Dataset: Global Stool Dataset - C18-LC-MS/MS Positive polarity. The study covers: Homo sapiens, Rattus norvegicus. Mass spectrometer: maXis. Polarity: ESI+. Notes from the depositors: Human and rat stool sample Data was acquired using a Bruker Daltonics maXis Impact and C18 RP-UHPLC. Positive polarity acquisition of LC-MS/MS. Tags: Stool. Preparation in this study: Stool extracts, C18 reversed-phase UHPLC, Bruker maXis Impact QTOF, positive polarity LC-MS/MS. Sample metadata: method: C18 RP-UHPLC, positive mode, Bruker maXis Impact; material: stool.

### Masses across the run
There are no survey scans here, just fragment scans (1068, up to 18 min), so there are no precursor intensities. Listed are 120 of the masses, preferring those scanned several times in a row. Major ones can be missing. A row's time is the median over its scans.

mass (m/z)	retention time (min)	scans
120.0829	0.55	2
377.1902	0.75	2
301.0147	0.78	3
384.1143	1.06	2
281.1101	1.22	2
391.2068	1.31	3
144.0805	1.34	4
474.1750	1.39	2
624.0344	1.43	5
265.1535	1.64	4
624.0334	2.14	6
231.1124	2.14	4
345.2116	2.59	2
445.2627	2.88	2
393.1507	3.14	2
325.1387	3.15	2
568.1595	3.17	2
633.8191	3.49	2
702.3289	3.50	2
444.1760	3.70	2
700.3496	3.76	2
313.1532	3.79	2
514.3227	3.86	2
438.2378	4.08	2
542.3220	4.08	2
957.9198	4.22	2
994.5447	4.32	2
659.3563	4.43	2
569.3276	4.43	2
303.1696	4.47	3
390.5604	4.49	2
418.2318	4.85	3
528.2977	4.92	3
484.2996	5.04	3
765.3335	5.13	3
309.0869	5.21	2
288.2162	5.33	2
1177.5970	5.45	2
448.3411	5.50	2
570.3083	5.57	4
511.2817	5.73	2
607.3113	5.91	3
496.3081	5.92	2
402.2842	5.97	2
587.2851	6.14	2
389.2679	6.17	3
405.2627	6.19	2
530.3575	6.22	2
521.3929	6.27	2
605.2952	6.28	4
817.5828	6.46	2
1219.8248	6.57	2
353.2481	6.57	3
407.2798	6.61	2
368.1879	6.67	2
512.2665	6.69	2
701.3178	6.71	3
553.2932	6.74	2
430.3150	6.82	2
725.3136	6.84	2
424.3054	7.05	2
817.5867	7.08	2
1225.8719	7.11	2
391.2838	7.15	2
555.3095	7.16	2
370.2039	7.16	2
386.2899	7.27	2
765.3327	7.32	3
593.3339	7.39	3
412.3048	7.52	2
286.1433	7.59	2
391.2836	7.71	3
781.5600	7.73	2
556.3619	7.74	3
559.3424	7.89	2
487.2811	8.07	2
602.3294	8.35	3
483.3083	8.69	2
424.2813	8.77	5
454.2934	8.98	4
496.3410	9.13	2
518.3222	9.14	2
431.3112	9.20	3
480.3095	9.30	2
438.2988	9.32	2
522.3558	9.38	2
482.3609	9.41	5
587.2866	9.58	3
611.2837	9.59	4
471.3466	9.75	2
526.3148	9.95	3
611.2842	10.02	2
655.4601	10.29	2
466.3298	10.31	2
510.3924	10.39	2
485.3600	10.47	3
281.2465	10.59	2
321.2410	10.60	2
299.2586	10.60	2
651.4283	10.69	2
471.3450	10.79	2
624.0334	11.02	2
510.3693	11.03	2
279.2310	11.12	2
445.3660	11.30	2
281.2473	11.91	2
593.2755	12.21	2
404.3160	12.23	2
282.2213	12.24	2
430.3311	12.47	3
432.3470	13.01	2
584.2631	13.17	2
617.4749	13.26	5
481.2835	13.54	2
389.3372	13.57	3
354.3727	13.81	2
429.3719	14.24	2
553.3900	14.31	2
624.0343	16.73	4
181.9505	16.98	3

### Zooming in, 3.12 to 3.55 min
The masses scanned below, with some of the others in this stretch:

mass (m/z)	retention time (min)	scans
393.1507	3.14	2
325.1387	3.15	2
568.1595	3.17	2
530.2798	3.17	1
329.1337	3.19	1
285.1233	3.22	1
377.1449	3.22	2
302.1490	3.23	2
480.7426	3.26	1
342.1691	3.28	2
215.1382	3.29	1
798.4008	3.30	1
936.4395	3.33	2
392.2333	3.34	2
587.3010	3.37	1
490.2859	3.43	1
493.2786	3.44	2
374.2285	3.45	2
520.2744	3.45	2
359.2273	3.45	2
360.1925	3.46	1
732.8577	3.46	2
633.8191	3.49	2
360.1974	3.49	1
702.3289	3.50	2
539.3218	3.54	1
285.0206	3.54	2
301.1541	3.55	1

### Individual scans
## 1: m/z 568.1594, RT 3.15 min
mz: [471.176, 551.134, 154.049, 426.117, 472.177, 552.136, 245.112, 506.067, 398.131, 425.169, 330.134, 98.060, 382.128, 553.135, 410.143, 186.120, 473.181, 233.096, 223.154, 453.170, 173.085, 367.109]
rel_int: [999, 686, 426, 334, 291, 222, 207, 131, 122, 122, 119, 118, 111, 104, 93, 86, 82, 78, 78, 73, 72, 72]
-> Composition C24H30N3O11S+; not identified further.
Peak formulas, by exact mass: 553.135: C23H27N3O11S+•; 551.134: C24H27N2O11S+ loss of NH3; 471.176: C24H27N2O8+ loss of H3NO3S; 453.170: C21H29N2O7S+ loss of C3HNO4; 425.169: C23H25N2O6+ loss of CH5NO5S; 245.112: C10H17N2O5+; 223.154: C10H23O5+; 154.049: C7H8NO3+; 98.060: C5H8NO+

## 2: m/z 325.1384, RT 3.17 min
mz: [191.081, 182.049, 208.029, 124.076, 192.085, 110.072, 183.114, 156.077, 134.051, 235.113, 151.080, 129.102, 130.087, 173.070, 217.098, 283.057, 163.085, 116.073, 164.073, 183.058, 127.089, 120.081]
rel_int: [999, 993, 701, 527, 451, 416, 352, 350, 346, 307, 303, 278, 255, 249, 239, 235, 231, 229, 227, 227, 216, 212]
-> Losses from the precursor: C6H10O5 to 163.085. By mass alone: 124.076 C7H10NO+, 120.081 C8H10N+. Possible markers: 120.081 (phenylalanine immonium). No confident formula. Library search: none.

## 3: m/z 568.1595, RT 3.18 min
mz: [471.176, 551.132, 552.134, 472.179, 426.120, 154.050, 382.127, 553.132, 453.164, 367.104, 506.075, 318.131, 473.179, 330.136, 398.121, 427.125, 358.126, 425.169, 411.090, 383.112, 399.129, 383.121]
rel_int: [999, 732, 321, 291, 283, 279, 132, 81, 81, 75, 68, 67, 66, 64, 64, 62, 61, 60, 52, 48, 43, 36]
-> Composition C24H30N3O11S+; not identified further.
Peak formulas, by exact mass: 551.132: C24H27N2O11S+ loss of NH3; 471.176: C24H27N2O8+ loss of H3NO3S; 425.169: C23H25N2O6+ loss of CH5NO5S; 330.136: C15H24NO5S+; 154.050: C7H8NO3+

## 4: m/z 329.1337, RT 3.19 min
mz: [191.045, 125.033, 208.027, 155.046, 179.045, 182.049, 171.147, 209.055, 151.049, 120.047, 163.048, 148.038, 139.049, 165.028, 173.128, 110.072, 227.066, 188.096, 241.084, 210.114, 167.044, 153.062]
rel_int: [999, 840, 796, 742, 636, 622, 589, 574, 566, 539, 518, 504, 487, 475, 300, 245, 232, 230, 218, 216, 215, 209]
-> By mass alone: 139.049 C6H7N2O2+. No confident formula. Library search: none.

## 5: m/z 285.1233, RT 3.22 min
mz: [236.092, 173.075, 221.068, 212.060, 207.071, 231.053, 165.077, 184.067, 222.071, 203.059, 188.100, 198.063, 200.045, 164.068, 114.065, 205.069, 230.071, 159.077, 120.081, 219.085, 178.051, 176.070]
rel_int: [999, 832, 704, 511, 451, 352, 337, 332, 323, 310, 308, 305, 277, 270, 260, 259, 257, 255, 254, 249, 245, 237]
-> Best ion formula, uncertain: C16H17N2O3+. Some main peaks are unassigned, so the spectrum may be mixed.

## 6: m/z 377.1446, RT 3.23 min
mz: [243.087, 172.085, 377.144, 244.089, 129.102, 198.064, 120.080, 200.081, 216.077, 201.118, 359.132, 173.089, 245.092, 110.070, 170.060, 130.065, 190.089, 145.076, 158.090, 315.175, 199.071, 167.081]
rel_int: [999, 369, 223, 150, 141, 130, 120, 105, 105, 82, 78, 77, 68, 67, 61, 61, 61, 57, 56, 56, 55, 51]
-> [M+H]+ of C17H20N4O6, probably Riboflavin, Cc1cc2nc3c(=O)[nH]c(=O)nc-3n(CC(O)C(O)C(O)CO)c2cc1C. Class: Pteridines and derivatives. A better scan would help confirm this.
Candidates for C17H20N4O6 [M+H]+, with the chance of each: Riboflavin, Cc1cc2nc3c(=O)[nH]c(=O)nc-3n(CC(O)C(O)C(O)CO)c2cc1C 0.72; Cc1cc2nc(-c3nnco3)c(=O)n(CC(O)C(O)C(O)CO)c2cc1C 0.05; Cc1cc2nc3[nH]c(=O)n(CC(O)C(O)C(O)CO)c(=O)c3nc2cc1C 0.05; none of these 0.18
Peak formulas, by exact mass: 377.144: precursor; 359.132: C17H19N4O5+ loss of H2O; 200.081: C11H10N3O+ loss of C6H11NO5; 199.071: C8H11N2O4+ loss of C9H10N2O2; 198.064: C8H10N2O4+•; 170.060: C11H8NO+; 167.081: C8H11N2O2+; 145.076: C9H9N2+; 130.065: C9H8N+; 129.102: C6H13N2O+; 120.080: C8H10N+; 110.070: C5H8N3+

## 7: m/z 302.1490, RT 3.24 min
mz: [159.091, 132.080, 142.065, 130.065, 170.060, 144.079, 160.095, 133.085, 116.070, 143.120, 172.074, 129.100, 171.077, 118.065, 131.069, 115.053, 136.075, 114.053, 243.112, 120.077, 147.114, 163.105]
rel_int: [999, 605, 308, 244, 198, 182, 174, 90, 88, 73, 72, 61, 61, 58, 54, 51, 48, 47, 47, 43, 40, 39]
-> Likely trp-pro, NC(Cc1c[nH]c2ccccc12)C(=O)N1CCCC1C(=O)O or a close isomer (C16H19N3O3, [M+H]+). Class: Carboxylic acids and derivatives.
Peak formulas, by exact mass: 243.112: C14H15N2O2+ loss of C2H5NO; 171.077: C7H11N2O3+ loss of C9H9N; 170.060: C11H8NO+ loss of C5H12N2O2; 159.091: C10H11N2+ loss of C6H9NO3; 144.079: C10H10N+ loss of C6H10N2O3; 142.065: C10H8N+ loss of C6H12N2O3; 136.075: C8H10NO+ loss of C8H10N2O2; 132.080: C9H10N+ loss of C7H10N2O3; 130.065: C9H8N+ loss of C7H12N2O3; 120.077: C3H10N3O2+ loss of C13H10O; 118.065: C8H8N+ loss of C8H12N2O3; 116.070: C5H10NO2+ loss of C11H10N2O; 115.053: C9H7+ loss of C7H13N3O3

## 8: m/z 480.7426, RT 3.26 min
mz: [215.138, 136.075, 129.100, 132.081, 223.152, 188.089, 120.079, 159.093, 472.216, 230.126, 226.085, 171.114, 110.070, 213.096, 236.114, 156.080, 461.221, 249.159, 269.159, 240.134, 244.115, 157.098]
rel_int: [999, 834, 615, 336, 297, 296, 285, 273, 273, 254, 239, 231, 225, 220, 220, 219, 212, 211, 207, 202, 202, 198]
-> By mass alone: 156.080 C11H10N+, 132.081 C9H10N+. No confident formula. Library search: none.

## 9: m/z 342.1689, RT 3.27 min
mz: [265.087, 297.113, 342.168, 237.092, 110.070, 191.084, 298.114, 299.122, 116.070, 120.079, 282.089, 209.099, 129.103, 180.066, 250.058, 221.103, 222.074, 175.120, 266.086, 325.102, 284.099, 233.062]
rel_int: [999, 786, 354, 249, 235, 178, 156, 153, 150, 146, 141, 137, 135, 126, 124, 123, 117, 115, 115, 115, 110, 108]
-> Composition C20H24NO4+; not identified further. Class: Aporphines.
Peak formulas, by exact mass: 342.168: precursor; 297.113: C18H17O4+ loss of C2H7N; 282.089: C17H14O4+•; 265.087: C17H13O3+; 221.103: C12H15NO3+•; 191.084: C15H11+ loss of C5H13NO4; 180.066: C9H10NO3+ loss of C11H14O; 116.070: C5H10NO2+

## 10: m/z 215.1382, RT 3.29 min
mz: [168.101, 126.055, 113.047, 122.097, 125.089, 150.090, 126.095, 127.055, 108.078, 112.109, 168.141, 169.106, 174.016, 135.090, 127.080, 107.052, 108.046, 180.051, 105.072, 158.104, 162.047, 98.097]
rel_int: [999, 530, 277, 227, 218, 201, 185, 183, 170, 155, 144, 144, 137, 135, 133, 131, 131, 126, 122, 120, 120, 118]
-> Best ion formula, uncertain: C10H19N2O3+. Some main peaks are unassigned, so the spectrum may be mixed.

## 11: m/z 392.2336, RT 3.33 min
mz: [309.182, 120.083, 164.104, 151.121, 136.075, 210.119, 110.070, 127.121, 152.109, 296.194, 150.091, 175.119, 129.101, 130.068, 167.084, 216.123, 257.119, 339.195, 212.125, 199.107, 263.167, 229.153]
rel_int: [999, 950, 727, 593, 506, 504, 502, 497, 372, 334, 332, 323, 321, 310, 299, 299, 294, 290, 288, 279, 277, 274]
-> By mass alone: 150.091 C9H12NO+. No confident formula. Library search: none.

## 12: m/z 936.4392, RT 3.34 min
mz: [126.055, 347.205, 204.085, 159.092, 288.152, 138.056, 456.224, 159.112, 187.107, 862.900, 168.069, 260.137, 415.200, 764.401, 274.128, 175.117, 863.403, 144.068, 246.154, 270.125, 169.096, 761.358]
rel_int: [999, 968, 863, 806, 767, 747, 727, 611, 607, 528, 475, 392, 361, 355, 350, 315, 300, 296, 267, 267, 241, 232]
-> By mass alone: 138.056 C7H8NO2+. No confident formula. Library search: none.

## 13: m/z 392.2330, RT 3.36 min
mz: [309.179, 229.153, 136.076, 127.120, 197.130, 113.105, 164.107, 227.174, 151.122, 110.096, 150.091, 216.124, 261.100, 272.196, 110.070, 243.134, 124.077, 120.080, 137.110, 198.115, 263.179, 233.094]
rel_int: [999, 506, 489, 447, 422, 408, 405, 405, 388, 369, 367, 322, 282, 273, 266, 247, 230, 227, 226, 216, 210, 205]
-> By mass alone: 164.107 C10H14NO+, 150.091 C9H12NO+, 120.080 C8H10N+, 110.096 C7H12N+, 110.070 C5H8N3+. Possible markers: 120.080 (phenylalanine immonium), 110.070 (histidine immonium). No confident formula. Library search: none.

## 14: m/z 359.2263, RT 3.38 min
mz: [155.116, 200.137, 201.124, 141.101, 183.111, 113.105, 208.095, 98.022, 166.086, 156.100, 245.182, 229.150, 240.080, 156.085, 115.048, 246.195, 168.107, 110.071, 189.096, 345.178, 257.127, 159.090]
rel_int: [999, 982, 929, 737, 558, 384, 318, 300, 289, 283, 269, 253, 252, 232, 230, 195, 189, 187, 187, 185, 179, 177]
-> Best ion formula, uncertain: C16H31N4O5+. A better scan would help confirm this.

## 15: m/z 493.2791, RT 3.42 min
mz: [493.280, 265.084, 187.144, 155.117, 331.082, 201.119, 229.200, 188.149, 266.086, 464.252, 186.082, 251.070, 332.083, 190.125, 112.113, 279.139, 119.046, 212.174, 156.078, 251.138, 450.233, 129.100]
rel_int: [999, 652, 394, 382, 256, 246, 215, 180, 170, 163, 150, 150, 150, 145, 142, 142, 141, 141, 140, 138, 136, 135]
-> Tentatively O=C1C2c3cc(ccc3OC2c2ccc(O)cc2)C2CC(O)=NCCCN1CCCCNCCCN2 or a related isomer (C28H36N4O4, [M+H]+). A better scan would help confirm this.
Candidates for C28H36N4O4 [M+H]+, with the chance of each: O=C1C2c3cc(ccc3OC2c2ccc(O)cc2)C2CC(O)=NCCCN1CCCCNCCCN2 0.31; O=C1CC2NCCCNCCCCN(CCCN1)C(=O)C=Cc1ccc(O)c(c1)Oc1ccc2cc1 0.11; O=C1CC2NCCCNCCCCN(CCCN1)C(=O)C1c3c(cccc32)OC1c1ccc(O)cc1 0.10; O=C1CC2NCCCCNCCCN(CCCN1)C(=O)C1c3cc2ccc3OC1c1ccc(O)cc1 0.05; none of these 0.43
Peak formulas, by exact mass: 493.280: precursor; 464.252: C27H34N3O4+ loss of CH3N; 279.139: C19H19O2+; 251.138: C13H19N2O3+; 251.070: C16H11O3+; 212.174: C11H22N3O+; 187.144: C9H19N2O2+; 155.117: C8H15N2O+; 119.046: C6H5N3+•

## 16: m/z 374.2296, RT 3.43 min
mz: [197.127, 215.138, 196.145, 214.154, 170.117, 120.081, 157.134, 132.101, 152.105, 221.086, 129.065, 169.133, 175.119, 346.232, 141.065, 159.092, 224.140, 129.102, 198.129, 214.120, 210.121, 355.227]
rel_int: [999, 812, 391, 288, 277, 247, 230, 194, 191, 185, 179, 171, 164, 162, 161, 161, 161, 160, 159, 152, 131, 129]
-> Best ion formula, uncertain: C17H32N3O6+. A better scan would help confirm this.
Candidates for C17H31N3O6 [M+H]+, with the chance of each: Glu-Leu-Leu, CC(C)CC(NC(=O)C(CC(C)C)NC(=O)C(N)CCC(=O)O)C(=O)O 0.06; Glu-Leu-Ile, CCC(C)C(NC(=O)C(CC(C)C)NC(=O)C(N)CCC(=O)O)C(=O)O 0.04; CC(C)CC(NC(=O)C(CC(C)C)NC(=O)CCC(N)C(=O)O)C(=O)O 0.04; Glu-Ile-Leu, CCC(C)C(NC(=O)C(N)CCC(=O)O)C(=O)NC(CC(C)C)C(=O)O 0.04; none of these 0.82
Peak formulas, by exact mass: 346.232: C16H32N3O5+ loss of CO; 215.138: C10H19N2O3+ loss of C7H13NO3; 214.154: C10H20N3O2+ loss of C7H12O4; 197.127: C10H17N2O2+ loss of C7H15NO4; 170.117: C9H16NO2+; 169.133: C9H17N2O+; 159.092: C10H11N2+; 157.134: C8H17N2O+; 141.065: C6H9N2O2+; 132.101: C6H14NO2+; 129.102: C6H13N2O+; 129.065: C5H9N2O2+; 120.081: C8H10N+

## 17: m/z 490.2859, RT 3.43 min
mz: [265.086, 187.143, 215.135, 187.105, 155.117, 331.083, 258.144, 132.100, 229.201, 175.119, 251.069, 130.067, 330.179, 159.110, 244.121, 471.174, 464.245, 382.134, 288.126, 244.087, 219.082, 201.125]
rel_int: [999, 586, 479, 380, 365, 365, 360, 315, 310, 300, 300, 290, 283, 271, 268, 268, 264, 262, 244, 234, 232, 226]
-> No confident formula. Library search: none.

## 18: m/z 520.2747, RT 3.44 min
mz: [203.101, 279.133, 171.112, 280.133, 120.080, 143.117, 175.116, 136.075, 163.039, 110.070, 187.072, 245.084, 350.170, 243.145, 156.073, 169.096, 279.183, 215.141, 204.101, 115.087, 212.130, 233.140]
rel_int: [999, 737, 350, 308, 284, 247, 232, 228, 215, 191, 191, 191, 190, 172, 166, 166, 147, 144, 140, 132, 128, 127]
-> Best ion formula, uncertain: C25H38N5O7+. A better scan would help confirm this.
Peak formulas, by exact mass: 350.170: C17H24N3O5+ loss of C8H14N2O2; 280.133: C18H18NO2+; 279.183: C19H23N2+; 279.133: C14H19N2O4+; 245.084: C17H11NO+•; 243.145: C10H19N4O3+; 215.141: C13H17N3+•; 212.130: C14H16N2+•; 204.101: C12H14NO2+; 187.072: C7H11N2O4+; 171.112: C8H15N2O2+; 169.096: C8H13N2O2+; 163.039: C9H7O3+; 143.117: C7H15N2O+; 136.075: C8H10NO+; 120.080: C8H10N+; 115.087: C5H11N2O+

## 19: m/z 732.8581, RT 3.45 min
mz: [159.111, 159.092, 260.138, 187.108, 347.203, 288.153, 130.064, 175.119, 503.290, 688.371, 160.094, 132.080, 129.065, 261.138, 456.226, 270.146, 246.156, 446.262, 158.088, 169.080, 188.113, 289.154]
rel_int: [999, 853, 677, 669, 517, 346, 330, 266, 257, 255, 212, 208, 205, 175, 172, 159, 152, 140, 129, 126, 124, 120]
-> By mass alone: 132.080 C9H10N+. No confident formula. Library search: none.

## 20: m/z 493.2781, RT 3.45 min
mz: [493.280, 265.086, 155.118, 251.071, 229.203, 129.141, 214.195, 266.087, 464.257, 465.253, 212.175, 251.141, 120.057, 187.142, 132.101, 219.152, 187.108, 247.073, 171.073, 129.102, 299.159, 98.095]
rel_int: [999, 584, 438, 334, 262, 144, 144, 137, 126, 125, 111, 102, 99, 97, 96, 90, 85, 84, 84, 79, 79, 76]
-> Tentatively O=C1C2c3cc(ccc3OC2c2ccc(O)cc2)C2CC(O)=NCCCN1CCCCNCCCN2 or a related isomer (C28H36N4O4, [M+H]+). A better scan would help confirm this.
Candidates for C28H36N4O4 [M+H]+, with the chance of each: O=C1C2c3cc(ccc3OC2c2ccc(O)cc2)C2CC(O)=NCCCN1CCCCNCCCN2 0.28; O=C1CC2NCCCNCCCCN(CCCN1)C(=O)C=Cc1ccc(O)c(c1)Oc1ccc2cc1 0.10; O=C1CC2NCCCNCCCCN(CCCN1)C(=O)C1c3c(cccc32)OC1c1ccc(O)cc1 0.09; O=C1CC2NCCCCNCCCN(CCCN1)C(=O)C1c3cc2ccc3OC1c1ccc(O)cc1 0.05; none of these 0.48
Peak formulas, by exact mass: 493.280: precursor; 265.086: C17H13O3+; 251.071: C16H11O3+; 229.203: C11H25N4O+; 212.175: C11H22N3O+; 187.108: C8H15N2O3+; 155.118: C8H15N2O+; 129.102: C6H13N2O+; 120.057: C8H8O+•; 98.095: C6H12N+

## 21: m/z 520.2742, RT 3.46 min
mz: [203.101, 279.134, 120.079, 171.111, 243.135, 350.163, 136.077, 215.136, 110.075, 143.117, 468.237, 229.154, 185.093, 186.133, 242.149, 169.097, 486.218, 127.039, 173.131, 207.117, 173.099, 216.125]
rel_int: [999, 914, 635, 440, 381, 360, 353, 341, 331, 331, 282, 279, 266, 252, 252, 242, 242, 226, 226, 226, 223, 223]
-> Likely formula C25H37N5O7 ([M+H]+, ion C25H38N5O7+). Class: Polypeptides. A better scan would help confirm this.
Peak formulas, by exact mass: 468.237: C25H32N4O5+•; 279.134: C14H19N2O4+; 243.135: C11H19N2O4+; 242.149: C11H20N3O3+; 229.154: C11H21N2O3+; 216.125: C11H14N5+; 207.117: C16H15+; 185.093: C8H13N2O3+; 173.131: C13H17+; 169.097: C8H13N2O2+; 143.117: C7H15N2O+; 127.039: C6H7O3+

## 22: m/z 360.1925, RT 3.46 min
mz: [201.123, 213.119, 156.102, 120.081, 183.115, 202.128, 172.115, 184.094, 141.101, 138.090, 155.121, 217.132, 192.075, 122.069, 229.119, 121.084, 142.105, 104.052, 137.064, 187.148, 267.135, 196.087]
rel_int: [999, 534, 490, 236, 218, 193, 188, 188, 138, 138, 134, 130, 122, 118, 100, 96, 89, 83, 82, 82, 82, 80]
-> Best ion formula, uncertain: C19H26N3O4+.
Peak formulas, by exact mass: 267.135: C13H19N2O4+ loss of C6H7N; 229.119: C10H17N2O4+ loss of C9H9N; 217.132: C13H17N2O+ loss of C6H9NO3; 201.123: C9H17N2O3+ loss of C10H9NO; 196.087: C12H10N3+ loss of C7H16O4; 192.075: C9H10N3O2+ loss of C10H16O2; 187.148: C14H19+ loss of C5H7N3O4; 183.115: C14H15+ loss of C5H11N3O4; 156.102: C8H14NO2+; 120.081: C8H10N+

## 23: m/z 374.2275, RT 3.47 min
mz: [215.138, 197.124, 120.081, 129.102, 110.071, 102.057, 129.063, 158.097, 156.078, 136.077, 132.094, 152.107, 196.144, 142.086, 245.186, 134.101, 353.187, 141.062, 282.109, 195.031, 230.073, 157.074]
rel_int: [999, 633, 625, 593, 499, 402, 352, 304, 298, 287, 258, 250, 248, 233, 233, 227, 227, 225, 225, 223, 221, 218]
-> Best ion formula, uncertain: C17H32N3O6+. A better scan would help confirm this.
Candidates for C17H31N3O6 [M+H]+, with the chance of each: Glu-Leu-Leu, CC(C)CC(NC(=O)C(CC(C)C)NC(=O)C(N)CCC(=O)O)C(=O)O 0.07; Glu-Leu-Ile, CCC(C)C(NC(=O)C(CC(C)C)NC(=O)C(N)CCC(=O)O)C(=O)O 0.05; CC(C)CC(NC(=O)C(CC(C)C)NC(=O)CCC(N)C(=O)O)C(=O)O 0.05; Glu-Ile-Leu, CCC(C)C(NC(=O)C(N)CCC(=O)O)C(=O)NC(CC(C)C)C(=O)O 0.04; none of these 0.79
Peak formulas, by exact mass: 245.186: C12H25N2O3+ loss of C5H7NO3; 215.138: C10H19N2O3+ loss of C7H13NO3; 196.144: C10H18N3O+ loss of C7H14O5; 158.097: C11H12N+; 152.107: C9H14NO+; 142.086: C7H12NO2+; 132.094: C10H12+•; 129.102: C6H13N2O+; 120.081: C8H10N+; 110.071: C5H8N3+

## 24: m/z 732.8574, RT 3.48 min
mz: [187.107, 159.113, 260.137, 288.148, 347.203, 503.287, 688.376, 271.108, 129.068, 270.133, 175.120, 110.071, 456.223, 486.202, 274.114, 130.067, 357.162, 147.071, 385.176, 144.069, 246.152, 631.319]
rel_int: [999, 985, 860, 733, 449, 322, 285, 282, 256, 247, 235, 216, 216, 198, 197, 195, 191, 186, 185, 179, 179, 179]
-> No confident formula. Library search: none.

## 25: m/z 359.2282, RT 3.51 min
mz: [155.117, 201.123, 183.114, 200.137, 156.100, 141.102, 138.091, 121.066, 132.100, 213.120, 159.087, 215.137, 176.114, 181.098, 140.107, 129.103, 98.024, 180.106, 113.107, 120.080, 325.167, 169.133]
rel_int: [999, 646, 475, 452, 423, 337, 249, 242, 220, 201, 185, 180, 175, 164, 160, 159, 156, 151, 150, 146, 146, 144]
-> Tentatively Asn-Ile-Leu, CCC(C)C(NC(=O)C(N)CC(N)=O)C(=O)NC(CC(C)C)C(=O)O or a related isomer (C16H30N4O5, [M+H]+). A better scan would help confirm this.
Peak formulas, by exact mass: 215.137: C10H19N2O3+ loss of C6H12N2O2; 213.120: C5H17N4O5+ loss of C11H14; 201.123: C9H17N2O3+ loss of C7H14N2O2; 169.133: C9H17N2O+ loss of C7H14N2O4; 159.087: C5H11N4O2+; 155.117: C8H15N2O+; 141.102: C7H13N2O+; 140.107: C8H14NO+; 138.091: C8H12NO+; 129.103: C6H13N2O+; 120.080: C8H10N+; 113.107: C6H13N2+; 98.024: C4H4NO2+

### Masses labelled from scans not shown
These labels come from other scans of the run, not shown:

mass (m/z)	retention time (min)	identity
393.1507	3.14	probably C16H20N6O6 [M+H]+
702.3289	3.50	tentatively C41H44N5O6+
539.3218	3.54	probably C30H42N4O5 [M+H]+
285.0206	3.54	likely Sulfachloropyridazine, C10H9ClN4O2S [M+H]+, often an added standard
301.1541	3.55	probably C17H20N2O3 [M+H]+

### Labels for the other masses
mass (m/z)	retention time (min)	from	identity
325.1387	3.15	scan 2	unknown
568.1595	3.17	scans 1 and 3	C24H30N3O11S+
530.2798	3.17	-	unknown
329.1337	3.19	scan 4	unknown
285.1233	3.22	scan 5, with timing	probably [M+H-NH3]+ of the molecule that gives 302.1490 (likely trp-pro or an isomer)
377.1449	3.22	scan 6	likely Riboflavin, C17H20N4O6 [M+H]+
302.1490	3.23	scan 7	likely trp-pro or an isomer, C16H19N3O3 [M+H]+
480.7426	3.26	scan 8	unknown
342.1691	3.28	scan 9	C20H24NO4+
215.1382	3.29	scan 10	tentatively C10H19N2O3+ (the spectrum may be mixed)
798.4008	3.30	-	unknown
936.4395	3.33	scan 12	unknown
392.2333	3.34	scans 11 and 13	unknown
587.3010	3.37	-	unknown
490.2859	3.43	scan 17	unknown
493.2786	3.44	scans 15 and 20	tentatively O=C1C2c3cc(ccc3OC2c2ccc(O)cc2)C2CC(O)=NCCCN1CCCCNCCCN2 or an isomer, C28H36N4O4 [M+H]+
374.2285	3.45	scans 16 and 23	tentatively C17H32N3O6+
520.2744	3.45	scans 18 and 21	probably C25H37N5O7 [M+H]+
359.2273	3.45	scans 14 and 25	tentatively Asn-Ile-Leu or an isomer, C16H30N4O5 [M+H]+
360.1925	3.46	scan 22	tentatively C19H26N3O4+
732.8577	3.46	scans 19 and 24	unknown
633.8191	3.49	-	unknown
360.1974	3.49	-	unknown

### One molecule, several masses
- At 3.23 min, 2 masses probably come from one molecule, likely trp-pro or an isomer (C16H19N3O3): 302.1490 [M+H]+ and 285.1233 [M+H-NH3]+.